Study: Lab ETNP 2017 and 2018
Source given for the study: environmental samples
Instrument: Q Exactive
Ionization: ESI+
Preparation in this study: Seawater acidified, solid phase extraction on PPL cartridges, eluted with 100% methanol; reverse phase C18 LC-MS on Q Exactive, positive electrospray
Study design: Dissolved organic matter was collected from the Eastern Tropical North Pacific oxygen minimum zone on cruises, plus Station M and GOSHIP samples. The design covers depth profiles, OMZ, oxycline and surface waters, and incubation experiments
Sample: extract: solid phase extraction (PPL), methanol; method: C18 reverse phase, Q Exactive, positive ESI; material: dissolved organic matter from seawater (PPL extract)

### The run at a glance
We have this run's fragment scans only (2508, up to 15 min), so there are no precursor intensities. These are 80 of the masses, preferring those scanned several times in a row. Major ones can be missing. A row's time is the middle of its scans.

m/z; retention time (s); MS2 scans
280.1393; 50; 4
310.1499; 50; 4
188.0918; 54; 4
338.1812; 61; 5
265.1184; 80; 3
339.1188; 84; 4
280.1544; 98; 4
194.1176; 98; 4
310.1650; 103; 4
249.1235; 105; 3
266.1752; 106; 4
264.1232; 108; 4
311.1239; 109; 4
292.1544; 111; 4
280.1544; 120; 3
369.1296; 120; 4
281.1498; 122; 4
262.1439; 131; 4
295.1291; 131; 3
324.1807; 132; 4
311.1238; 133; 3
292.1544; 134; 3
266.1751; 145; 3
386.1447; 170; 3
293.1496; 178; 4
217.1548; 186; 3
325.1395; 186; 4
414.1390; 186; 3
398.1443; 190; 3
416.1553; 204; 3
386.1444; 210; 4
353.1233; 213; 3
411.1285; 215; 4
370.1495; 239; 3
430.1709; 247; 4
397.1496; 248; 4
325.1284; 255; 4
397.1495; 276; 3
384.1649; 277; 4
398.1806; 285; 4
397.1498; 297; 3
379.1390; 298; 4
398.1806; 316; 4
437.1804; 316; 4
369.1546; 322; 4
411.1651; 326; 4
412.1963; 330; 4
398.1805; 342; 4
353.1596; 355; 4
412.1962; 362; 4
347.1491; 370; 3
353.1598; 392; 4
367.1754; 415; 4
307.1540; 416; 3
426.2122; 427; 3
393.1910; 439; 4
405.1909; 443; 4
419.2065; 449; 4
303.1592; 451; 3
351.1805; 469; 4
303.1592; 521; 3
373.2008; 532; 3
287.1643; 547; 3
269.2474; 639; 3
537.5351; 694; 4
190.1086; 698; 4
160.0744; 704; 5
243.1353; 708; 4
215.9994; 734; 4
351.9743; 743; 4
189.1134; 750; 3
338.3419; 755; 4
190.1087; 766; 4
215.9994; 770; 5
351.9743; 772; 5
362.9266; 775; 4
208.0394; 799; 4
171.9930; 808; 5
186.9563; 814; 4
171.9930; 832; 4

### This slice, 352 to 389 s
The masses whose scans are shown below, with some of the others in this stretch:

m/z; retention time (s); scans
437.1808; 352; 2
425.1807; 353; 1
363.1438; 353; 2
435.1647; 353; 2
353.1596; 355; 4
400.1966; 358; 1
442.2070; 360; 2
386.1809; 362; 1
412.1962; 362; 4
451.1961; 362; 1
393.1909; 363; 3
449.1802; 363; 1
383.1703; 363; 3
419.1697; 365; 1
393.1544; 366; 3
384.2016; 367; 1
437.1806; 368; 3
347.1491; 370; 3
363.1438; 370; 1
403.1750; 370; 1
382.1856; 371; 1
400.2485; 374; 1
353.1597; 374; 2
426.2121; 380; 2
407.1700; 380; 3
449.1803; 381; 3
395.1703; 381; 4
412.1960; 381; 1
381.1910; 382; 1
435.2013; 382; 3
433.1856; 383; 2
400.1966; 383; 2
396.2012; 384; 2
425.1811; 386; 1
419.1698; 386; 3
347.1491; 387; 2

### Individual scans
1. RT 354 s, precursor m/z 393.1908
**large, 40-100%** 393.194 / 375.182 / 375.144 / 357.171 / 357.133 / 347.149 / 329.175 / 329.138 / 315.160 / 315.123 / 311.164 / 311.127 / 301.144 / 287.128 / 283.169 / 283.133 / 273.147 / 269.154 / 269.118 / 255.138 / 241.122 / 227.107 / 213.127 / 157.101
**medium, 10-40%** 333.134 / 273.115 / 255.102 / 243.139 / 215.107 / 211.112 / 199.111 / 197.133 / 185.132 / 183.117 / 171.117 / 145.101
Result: Ion C21H29O7+, likely [M+H]+ of C21H28O7; structure open. (p = 0.88).
Annotated peaks: 393.194 = C21H29O7+ (precursor); 375.182 = C21H27O6+; 357.171 = C21H25O5+; 347.149 = C19H23O6+; 333.134 = C18H21O6+; 329.175 = C20H25O4+; 329.138 = C19H21O5+; 315.160 = C19H23O4+; 315.123 = C18H19O5+; 311.164 = C20H23O3+; 311.127 = C19H19O4+; 301.144 = C18H21O4+; 287.128 = C17H19O4+; 283.169 = C19H23O2+; 283.133 = C18H19O3+; 269.154 = C18H21O2+; 255.138 = C17H19O2+; 243.139 = C16H19O2+; 241.122 = C16H17O2+; 227.107 = C15H15O2+; 215.107 = C14H15O2+; 213.127 = C15H17O+; 211.112 = C15H15O+; 199.111 = C14H15O+; 197.133 = C15H17+; 185.132 = C14H17+; 183.117 = C14H15+; 171.117 = C13H15+; 157.101 = C12H13+; 145.101 = C11H13+

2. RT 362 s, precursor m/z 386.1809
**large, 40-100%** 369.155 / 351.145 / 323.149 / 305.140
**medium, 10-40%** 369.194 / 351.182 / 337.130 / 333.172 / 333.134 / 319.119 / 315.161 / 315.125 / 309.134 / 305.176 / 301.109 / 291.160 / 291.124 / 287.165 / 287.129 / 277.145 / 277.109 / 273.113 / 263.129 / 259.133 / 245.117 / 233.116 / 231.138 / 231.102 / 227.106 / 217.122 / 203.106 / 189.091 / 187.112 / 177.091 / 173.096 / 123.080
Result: Ion C18H28NO8+, likely [M+NH4]+ of C18H24O8; structure open.

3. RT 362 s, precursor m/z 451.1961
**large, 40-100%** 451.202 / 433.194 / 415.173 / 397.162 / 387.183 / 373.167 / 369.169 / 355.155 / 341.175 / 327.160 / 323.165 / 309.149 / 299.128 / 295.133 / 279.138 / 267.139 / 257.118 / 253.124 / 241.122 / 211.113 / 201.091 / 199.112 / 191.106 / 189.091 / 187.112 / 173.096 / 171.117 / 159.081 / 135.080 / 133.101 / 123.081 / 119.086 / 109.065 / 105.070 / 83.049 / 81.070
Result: Tentative composition C23H31O9+. (p = 0.54).
Annotated peaks: 369.169 = C22H25O5+; 355.155 = C21H23O5+; 341.175 = C21H25O4+; 327.160 = C20H23O4+; 323.165 = C21H23O3+; 309.149 = C20H21O3+; 299.128 = C18H19O4+; 257.118 = C16H17O3+; 241.122 = C16H17O2+; 201.091 = C13H13O2+; 199.112 = C14H15O+; 191.106 = C12H15O2+; 189.091 = C12H13O2+; 187.112 = C13H15O+; 173.096 = C12H13O+; 171.117 = C13H15+; 159.081 = C11H11O+; 135.080 = C9H11O+; 133.101 = C10H13+; 123.081 = C8H11O+; 119.086 = C9H11+; 109.065 = C7H9O+; 105.070 = C8H9+; 83.049 = C5H7O+; 81.070 = C6H9+

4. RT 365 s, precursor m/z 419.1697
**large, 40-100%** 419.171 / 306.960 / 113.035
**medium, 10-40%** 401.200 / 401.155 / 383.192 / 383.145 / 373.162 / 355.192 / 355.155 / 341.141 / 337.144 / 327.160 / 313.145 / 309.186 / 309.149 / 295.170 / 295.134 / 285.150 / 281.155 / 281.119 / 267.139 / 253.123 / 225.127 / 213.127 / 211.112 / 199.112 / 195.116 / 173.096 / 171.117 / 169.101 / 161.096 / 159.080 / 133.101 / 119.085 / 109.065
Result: Likely metal adduct ion. (p = 0.57)

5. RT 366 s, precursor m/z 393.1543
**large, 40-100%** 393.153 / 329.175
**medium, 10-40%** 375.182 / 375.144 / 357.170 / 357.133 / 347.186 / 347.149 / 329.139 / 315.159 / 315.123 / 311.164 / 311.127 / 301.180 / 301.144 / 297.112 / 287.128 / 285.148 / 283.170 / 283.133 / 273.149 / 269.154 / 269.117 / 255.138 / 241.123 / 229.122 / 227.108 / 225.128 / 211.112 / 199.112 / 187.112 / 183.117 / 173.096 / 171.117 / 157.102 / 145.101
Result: Ion formula C20H25O8+; adduct and structure open. (p = 1.00).
Annotated peaks: 393.153 = C20H25O8+ (precursor); 375.144 = C20H23O7+; 357.133 = C20H21O6+; 347.149 = C19H23O6+; 329.139 = C19H21O5+; 315.159 = C19H23O4+; 315.123 = C18H19O5+; 311.127 = C19H19O4+; 301.144 = C18H21O4+; 297.112 = C18H17O4+; 287.128 = C17H19O4+; 285.148 = C18H21O3+; 283.133 = C18H19O3+; 273.149 = C17H21O3+; 269.154 = C18H21O2+; 269.117 = C17H17O3+; 255.138 = C17H19O2+; 241.123 = C16H17O2+; 229.122 = C15H17O2+; 227.108 = C15H15O2+; 225.128 = C16H17O+; 211.112 = C15H15O+; 199.112 = C14H15O+; 187.112 = C13H15O+; 183.117 = C14H15+; 173.096 = C12H13O+; 171.117 = C13H15+; 157.102 = C12H13+; 145.101 = C11H13+

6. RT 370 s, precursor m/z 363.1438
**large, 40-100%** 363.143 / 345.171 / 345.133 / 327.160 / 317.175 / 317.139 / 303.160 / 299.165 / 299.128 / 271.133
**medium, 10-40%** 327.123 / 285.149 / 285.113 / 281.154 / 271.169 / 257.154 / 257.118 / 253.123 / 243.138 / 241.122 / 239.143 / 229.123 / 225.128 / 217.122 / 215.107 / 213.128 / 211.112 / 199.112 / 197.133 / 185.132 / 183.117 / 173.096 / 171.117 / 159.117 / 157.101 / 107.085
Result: Ion C19H23O7+, likely [M+H]+ of C19H22O7; structure open. (p = 0.89).
Annotated peaks: 363.143 = C19H23O7+ (precursor); 345.133 = C19H21O6+; 327.123 = C19H19O5+; 317.139 = C18H21O5+; 299.128 = C18H19O4+; 285.149 = C18H21O3+; 285.113 = C17H17O4+; 271.133 = C17H19O3+; 257.154 = C17H21O2+; 257.118 = C16H17O3+; 253.123 = C17H17O2+; 243.138 = C16H19O2+; 241.122 = C16H17O2+; 239.143 = C17H19O+; 229.123 = C15H17O2+; 225.128 = C16H17O+; 217.122 = C14H17O2+; 215.107 = C14H15O2+; 213.128 = C15H17O+; 211.112 = C15H15O+; 199.112 = C14H15O+; 197.133 = C15H17+; 185.132 = C14H17+; 183.117 = C14H15+; 173.096 = C12H13O+; 171.117 = C13H15+; 159.117 = C12H15+; 157.101 = C12H13+; 107.085 = C8H11+

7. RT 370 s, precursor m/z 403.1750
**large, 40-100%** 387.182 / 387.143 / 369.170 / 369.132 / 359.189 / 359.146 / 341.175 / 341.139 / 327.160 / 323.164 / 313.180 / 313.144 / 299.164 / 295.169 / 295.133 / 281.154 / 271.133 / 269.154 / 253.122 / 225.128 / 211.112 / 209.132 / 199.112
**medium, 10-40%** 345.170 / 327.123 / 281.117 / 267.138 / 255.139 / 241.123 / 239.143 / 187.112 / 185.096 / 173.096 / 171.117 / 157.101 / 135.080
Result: Likely metal adduct ion. (p = 0.76)

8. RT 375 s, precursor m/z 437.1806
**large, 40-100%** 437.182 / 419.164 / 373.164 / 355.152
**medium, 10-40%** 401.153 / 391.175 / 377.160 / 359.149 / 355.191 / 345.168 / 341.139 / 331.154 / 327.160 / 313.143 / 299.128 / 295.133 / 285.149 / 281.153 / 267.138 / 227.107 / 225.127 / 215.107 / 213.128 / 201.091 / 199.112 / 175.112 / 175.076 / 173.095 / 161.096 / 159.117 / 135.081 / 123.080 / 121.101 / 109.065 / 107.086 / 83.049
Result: Ion C22H29O9+, likely [M+H]+ of C22H28O9; structure open. (p = 0.85). Class: Prenol lipids.
Annotated peaks: 437.182 = C22H29O9+ (precursor); 391.175 = C21H27O7+; 377.160 = C20H25O7+; 373.164 = C21H25O6+; 359.149 = C20H23O6+; 341.139 = C20H21O5+; 331.154 = C19H23O5+; 327.160 = C20H23O4+; 313.143 = C19H21O4+; 299.128 = C18H19O4+; 295.133 = C19H19O3+; 285.149 = C18H21O3+; 281.153 = C19H21O2+; 267.138 = C18H19O2+; 227.107 = C15H15O2+; 225.127 = C16H17O+; 215.107 = C14H15O2+; 213.128 = C15H17O+; 201.091 = C13H13O2+; 199.112 = C14H15O+; 175.112 = C12H15O+; 175.076 = C11H11O2+; 173.095 = C12H13O+; 161.096 = C11H13O+; 159.117 = C12H15+; 135.081 = C9H11O+; 123.080 = C8H11O+; 121.101 = C9H13+; 109.065 = C7H9O+; 107.086 = C8H11+; 83.049 = C5H7O+

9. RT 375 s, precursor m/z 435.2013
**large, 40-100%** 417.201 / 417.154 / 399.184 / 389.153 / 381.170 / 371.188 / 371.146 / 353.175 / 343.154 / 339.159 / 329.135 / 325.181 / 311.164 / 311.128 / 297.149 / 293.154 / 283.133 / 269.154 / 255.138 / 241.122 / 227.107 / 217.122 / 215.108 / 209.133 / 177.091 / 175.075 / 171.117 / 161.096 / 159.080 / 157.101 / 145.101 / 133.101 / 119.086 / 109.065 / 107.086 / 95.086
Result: Tentative composition C23H31O8+. (p = 0.73).
Annotated peaks: 381.170 = C23H25O5+; 353.175 = C22H25O4+; 343.154 = C20H23O5+; 339.159 = C21H23O4+; 325.181 = C21H25O3+; 311.164 = C20H23O3+; 297.149 = C19H21O3+; 293.154 = C20H21O2+; 283.133 = C18H19O3+; 269.154 = C18H21O2+; 255.138 = C17H19O2+; 241.122 = C16H17O2+; 227.107 = C15H15O2+; 217.122 = C14H17O2+; 215.108 = C14H15O2+; 209.133 = C16H17+; 177.091 = C11H13O2+; 175.075 = C11H11O2+; 171.117 = C13H15+; 161.096 = C11H13O+; 159.080 = C11H11O+; 157.101 = C12H13+; 145.101 = C11H13+; 133.101 = C10H13+; 119.086 = C9H11+; 109.065 = C7H9O+; 107.086 = C8H11+; 95.086 = C7H11+

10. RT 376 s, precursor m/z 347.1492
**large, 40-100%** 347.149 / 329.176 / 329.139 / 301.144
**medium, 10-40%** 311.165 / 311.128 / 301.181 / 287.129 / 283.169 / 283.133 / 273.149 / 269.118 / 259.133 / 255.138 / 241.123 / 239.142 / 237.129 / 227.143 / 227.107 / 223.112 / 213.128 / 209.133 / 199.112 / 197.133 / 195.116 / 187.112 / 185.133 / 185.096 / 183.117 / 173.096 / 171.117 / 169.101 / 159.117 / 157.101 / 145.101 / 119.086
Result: Ion C19H23O6+, likely [M+H]+ of C19H22O6; structure open. (p = 0.79).
Annotated peaks: 347.149 = C19H23O6+ (precursor); 329.139 = C19H21O5+; 311.128 = C19H19O4+; 301.144 = C18H21O4+; 287.129 = C17H19O4+; 283.133 = C18H19O3+; 273.149 = C17H21O3+; 269.118 = C17H17O3+; 259.133 = C16H19O3+; 255.138 = C17H19O2+; 241.123 = C16H17O2+; 239.142 = C17H19O+; 227.143 = C16H19O+; 227.107 = C15H15O2+; 223.112 = C16H15O+; 213.128 = C15H17O+; 209.133 = C16H17+; 199.112 = C14H15O+; 197.133 = C15H17+; 195.116 = C15H15+; 187.112 = C13H15O+; 185.133 = C14H17+; 185.096 = C13H13O+; 183.117 = C14H15+; 173.096 = C12H13O+; 171.117 = C13H15+; 169.101 = C13H13+; 159.117 = C12H15+; 157.101 = C12H13+; 145.101 = C11H13+; 119.086 = C9H11+
Candidates for C19H22O6 [M+H]+, with the chance of each: Gibberellic acid, C=C1CC23CC1(O)CCC2C12C=CC(O)C(C)(C(=O)O1)C2C3C(=O)O: 0.17; Ponalactone A, CC(C)C1OC(=O)C=C2C1=CC1OC(=O)C3(C)C(O)C4OC4C2(C)C13: 0.06; none of these: 0.77

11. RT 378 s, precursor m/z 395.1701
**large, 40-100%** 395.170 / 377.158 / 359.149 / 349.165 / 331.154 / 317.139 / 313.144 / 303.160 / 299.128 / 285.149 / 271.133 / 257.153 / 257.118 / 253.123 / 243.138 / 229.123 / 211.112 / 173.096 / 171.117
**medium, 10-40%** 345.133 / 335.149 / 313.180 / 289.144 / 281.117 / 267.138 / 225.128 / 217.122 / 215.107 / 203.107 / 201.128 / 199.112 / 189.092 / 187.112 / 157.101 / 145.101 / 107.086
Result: Ion C20H27O8+, likely [M+H]+ of C20H26O8; structure open. (p = 0.87).
Annotated peaks: 395.170 = C20H27O8+ (precursor); 359.149 = C20H23O6+; 349.165 = C19H25O6+; 345.133 = C19H21O6+; 335.149 = C18H23O6+; 331.154 = C19H23O5+; 317.139 = C18H21O5+; 313.144 = C19H21O4+; 303.160 = C18H23O4+; 299.128 = C18H19O4+; 289.144 = C17H21O4+; 285.149 = C18H21O3+; 281.117 = C18H17O3+; 271.133 = C17H19O3+; 267.138 = C18H19O2+; 257.153 = C17H21O2+; 257.118 = C16H17O3+; 253.123 = C17H17O2+; 243.138 = C16H19O2+; 229.123 = C15H17O2+; 225.128 = C16H17O+; 217.122 = C14H17O2+; 215.107 = C14H15O2+; 211.112 = C15H15O+; 203.107 = C13H15O2+; 201.128 = C14H17O+; 199.112 = C14H15O+; 189.092 = C12H13O2+; 187.112 = C13H15O+; 173.096 = C12H13O+; 171.117 = C13H15+; 157.101 = C12H13+; 145.101 = C11H13+; 107.086 = C8H11+

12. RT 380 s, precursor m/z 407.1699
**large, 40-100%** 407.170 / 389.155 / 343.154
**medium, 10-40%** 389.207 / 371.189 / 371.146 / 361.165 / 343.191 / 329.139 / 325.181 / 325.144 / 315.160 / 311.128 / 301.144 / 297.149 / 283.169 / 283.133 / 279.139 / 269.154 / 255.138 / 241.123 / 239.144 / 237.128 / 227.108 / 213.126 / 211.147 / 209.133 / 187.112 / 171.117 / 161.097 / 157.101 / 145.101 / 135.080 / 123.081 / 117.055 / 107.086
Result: Ion C21H27O8+, likely [M+H]+ of C21H26O8; structure open. (p = 0.83).
Annotated peaks: 407.170 = C21H27O8+ (precursor); 361.165 = C20H25O6+; 343.154 = C20H23O5+; 329.139 = C19H21O5+; 325.144 = C20H21O4+; 315.160 = C19H23O4+; 311.128 = C19H19O4+; 301.144 = C18H21O4+; 297.149 = C19H21O3+; 283.169 = C19H23O2+; 283.133 = C18H19O3+; 279.139 = C19H19O2+; 269.154 = C18H21O2+; 255.138 = C17H19O2+; 241.123 = C16H17O2+; 239.144 = C17H19O+; 237.128 = C17H17O+; 227.108 = C15H15O2+; 209.133 = C16H17+; 187.112 = C13H15O+; 171.117 = C13H15+; 161.097 = C11H13O+; 157.101 = C12H13+; 145.101 = C11H13+; 135.080 = C9H11O+; 123.081 = C8H11O+; 117.055 = C5H9O3+; 107.086 = C8H11+

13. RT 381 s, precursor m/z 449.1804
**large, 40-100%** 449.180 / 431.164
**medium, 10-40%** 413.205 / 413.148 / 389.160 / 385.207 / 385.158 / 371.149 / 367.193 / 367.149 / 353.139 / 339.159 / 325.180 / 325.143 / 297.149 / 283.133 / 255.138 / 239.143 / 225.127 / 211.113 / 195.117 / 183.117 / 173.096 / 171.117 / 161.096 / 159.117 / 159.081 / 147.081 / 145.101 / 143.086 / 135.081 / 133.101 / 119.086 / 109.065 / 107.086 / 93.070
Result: Tentative composition C23H29O9+. (p = 0.81).
Annotated peaks: 449.180 = C23H29O9+ (precursor); 389.160 = C21H25O7+; 371.149 = C21H23O6+; 353.139 = C21H21O5+; 339.159 = C21H23O4+; 325.180 = C21H25O3+; 325.143 = C20H21O4+; 297.149 = C19H21O3+; 283.133 = C18H19O3+; 255.138 = C17H19O2+; 239.143 = C17H19O+; 225.127 = C16H17O+; 211.113 = C15H15O+; 195.117 = C15H15+; 183.117 = C14H15+; 173.096 = C12H13O+; 171.117 = C13H15+; 161.096 = C11H13O+; 159.117 = C12H15+; 159.081 = C11H11O+; 147.081 = C10H11O+; 145.101 = C11H13+; 143.086 = C11H11+; 135.081 = C9H11O+; 133.101 = C10H13+; 119.086 = C9H11+; 109.065 = C7H9O+; 107.086 = C8H11+; 93.070 = C7H9+

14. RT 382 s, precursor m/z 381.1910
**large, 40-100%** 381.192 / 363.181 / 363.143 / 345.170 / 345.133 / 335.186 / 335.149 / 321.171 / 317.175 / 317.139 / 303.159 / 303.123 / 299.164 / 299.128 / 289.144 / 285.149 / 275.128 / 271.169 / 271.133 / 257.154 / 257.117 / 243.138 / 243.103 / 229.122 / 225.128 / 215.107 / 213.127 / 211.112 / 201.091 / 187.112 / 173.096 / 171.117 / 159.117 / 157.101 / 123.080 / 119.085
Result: Ion C20H29O7+, likely [M+H]+ of C20H28O7; structure open. (p = 0.89).
Annotated peaks: 381.192 = C20H29O7+ (precursor); 363.181 = C20H27O6+; 345.170 = C20H25O5+; 335.186 = C19H27O5+; 335.149 = C18H23O6+; 321.171 = C18H25O5+; 317.175 = C19H25O4+; 317.139 = C18H21O5+; 303.159 = C18H23O4+; 303.123 = C17H19O5+; 299.164 = C19H23O3+; 299.128 = C18H19O4+; 289.144 = C17H21O4+; 285.149 = C18H21O3+; 275.128 = C16H19O4+; 271.169 = C18H23O2+; 271.133 = C17H19O3+; 257.154 = C17H21O2+; 243.138 = C16H19O2+; 229.122 = C15H17O2+; 215.107 = C14H15O2+; 213.127 = C15H17O+; 201.091 = C13H13O2+; 187.112 = C13H15O+; 173.096 = C12H13O+; 171.117 = C13H15+; 159.117 = C12H15+; 157.101 = C12H13+; 123.080 = C8H11O+; 119.085 = C9H11+

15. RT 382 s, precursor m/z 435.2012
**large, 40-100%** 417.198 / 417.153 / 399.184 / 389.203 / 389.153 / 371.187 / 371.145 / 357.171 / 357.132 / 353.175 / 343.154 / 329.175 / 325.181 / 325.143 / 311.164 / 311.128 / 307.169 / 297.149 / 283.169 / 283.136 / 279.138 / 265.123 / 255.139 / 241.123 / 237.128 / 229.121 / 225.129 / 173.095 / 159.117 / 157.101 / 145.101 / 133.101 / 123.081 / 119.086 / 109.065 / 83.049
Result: Tentative composition C23H31O8+. (p = 0.79).
Annotated peaks: 353.175 = C22H25O4+; 343.154 = C20H23O5+; 329.175 = C20H25O4+; 325.181 = C21H25O3+; 325.143 = C20H21O4+; 311.164 = C20H23O3+; 307.169 = C21H23O2+; 297.149 = C19H21O3+; 283.169 = C19H23O2+; 255.139 = C17H19O2+; 241.123 = C16H17O2+; 237.128 = C17H17O+; 173.095 = C12H13O+; 159.117 = C12H15+; 157.101 = C12H13+; 145.101 = C11H13+; 133.101 = C10H13+; 123.081 = C8H11O+; 119.086 = C9H11+; 109.065 = C7H9O+; 83.049 = C5H7O+

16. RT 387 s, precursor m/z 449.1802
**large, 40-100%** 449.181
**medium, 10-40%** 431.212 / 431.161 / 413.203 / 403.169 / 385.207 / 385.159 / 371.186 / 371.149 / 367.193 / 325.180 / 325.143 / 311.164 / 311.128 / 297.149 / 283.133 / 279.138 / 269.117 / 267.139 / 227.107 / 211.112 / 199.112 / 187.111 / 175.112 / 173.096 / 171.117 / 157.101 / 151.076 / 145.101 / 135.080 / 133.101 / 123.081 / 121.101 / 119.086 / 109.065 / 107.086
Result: Ion C23H29O9+, likely [M+H]+ of C23H28O9; structure open. This scan alone may not settle the call. (p = 0.77).
Annotated peaks: 449.181 = C23H29O9+ (precursor); 371.186 = C22H27O5+; 371.149 = C21H23O6+; 325.180 = C21H25O3+; 325.143 = C20H21O4+; 311.164 = C20H23O3+; 311.128 = C19H19O4+; 297.149 = C19H21O3+; 283.133 = C18H19O3+; 279.138 = C19H19O2+; 269.117 = C17H17O3+; 267.139 = C18H19O2+; 227.107 = C15H15O2+; 211.112 = C15H15O+; 199.112 = C14H15O+; 187.111 = C13H15O+; 175.112 = C12H15O+; 173.096 = C12H13O+; 171.117 = C13H15+; 157.101 = C12H13+; 151.076 = C9H11O2+; 145.101 = C11H13+; 135.080 = C9H11O+; 133.101 = C10H13+; 123.081 = C8H11O+; 121.101 = C9H13+; 119.086 = C9H11+; 109.065 = C7H9O+; 107.086 = C8H11+

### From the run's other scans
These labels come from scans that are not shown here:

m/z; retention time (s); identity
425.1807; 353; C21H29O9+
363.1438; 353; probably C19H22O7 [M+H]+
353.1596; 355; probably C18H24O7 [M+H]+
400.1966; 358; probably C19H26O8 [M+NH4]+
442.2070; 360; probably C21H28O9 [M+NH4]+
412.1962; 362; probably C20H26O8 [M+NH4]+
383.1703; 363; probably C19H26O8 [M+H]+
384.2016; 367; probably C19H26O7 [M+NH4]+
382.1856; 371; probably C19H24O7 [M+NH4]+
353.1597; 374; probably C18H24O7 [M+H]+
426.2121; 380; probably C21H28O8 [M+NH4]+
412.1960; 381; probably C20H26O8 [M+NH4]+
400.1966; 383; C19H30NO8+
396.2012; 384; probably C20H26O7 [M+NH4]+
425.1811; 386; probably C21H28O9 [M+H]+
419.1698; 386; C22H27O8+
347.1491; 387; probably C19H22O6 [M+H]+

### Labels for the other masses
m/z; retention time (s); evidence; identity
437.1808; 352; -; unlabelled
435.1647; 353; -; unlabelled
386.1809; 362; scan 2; probably C18H24O8 [M+NH4]+
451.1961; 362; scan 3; tentatively C23H31O9+
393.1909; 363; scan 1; probably C21H28O7 [M+H]+
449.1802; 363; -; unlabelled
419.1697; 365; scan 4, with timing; probably [M+H-H2O]+ of the molecule that gives 437.1806 (C22H28O9)
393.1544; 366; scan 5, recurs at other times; C20H25O8+ (perhaps background, or a peak's tail)
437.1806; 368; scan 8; probably C22H28O9 [M+H]+
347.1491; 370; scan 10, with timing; probably [M+H-H2O]+ of the molecule that gives 382.1856 (C19H24O7)
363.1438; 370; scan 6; probably C19H22O7 [M+H]+
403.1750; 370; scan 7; probably a metal adduct ion
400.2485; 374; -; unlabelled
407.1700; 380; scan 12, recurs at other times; probably C21H26O8 [M+H]+ (perhaps background, or a peak's tail)
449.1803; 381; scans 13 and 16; probably C23H28O9 [M+H]+
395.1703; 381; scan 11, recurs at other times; probably C20H26O8 [M+H]+ (perhaps background, or a peak's tail)
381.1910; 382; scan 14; probably C20H28O7 [M+H]+
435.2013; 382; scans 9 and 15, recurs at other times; tentatively C23H31O8+ (perhaps background, or a peak's tail)
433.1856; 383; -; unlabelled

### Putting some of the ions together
- At 368 s, 2 masses probably come from one molecule, C22H28O9: 437.1806 [M+H]+ and 419.1697 [M+H-H2O]+.
- At 371 s, 2 masses probably come from one molecule, C19H24O7: 382.1856 [M+NH4]+ and 347.1491 [M+H-H2O]+.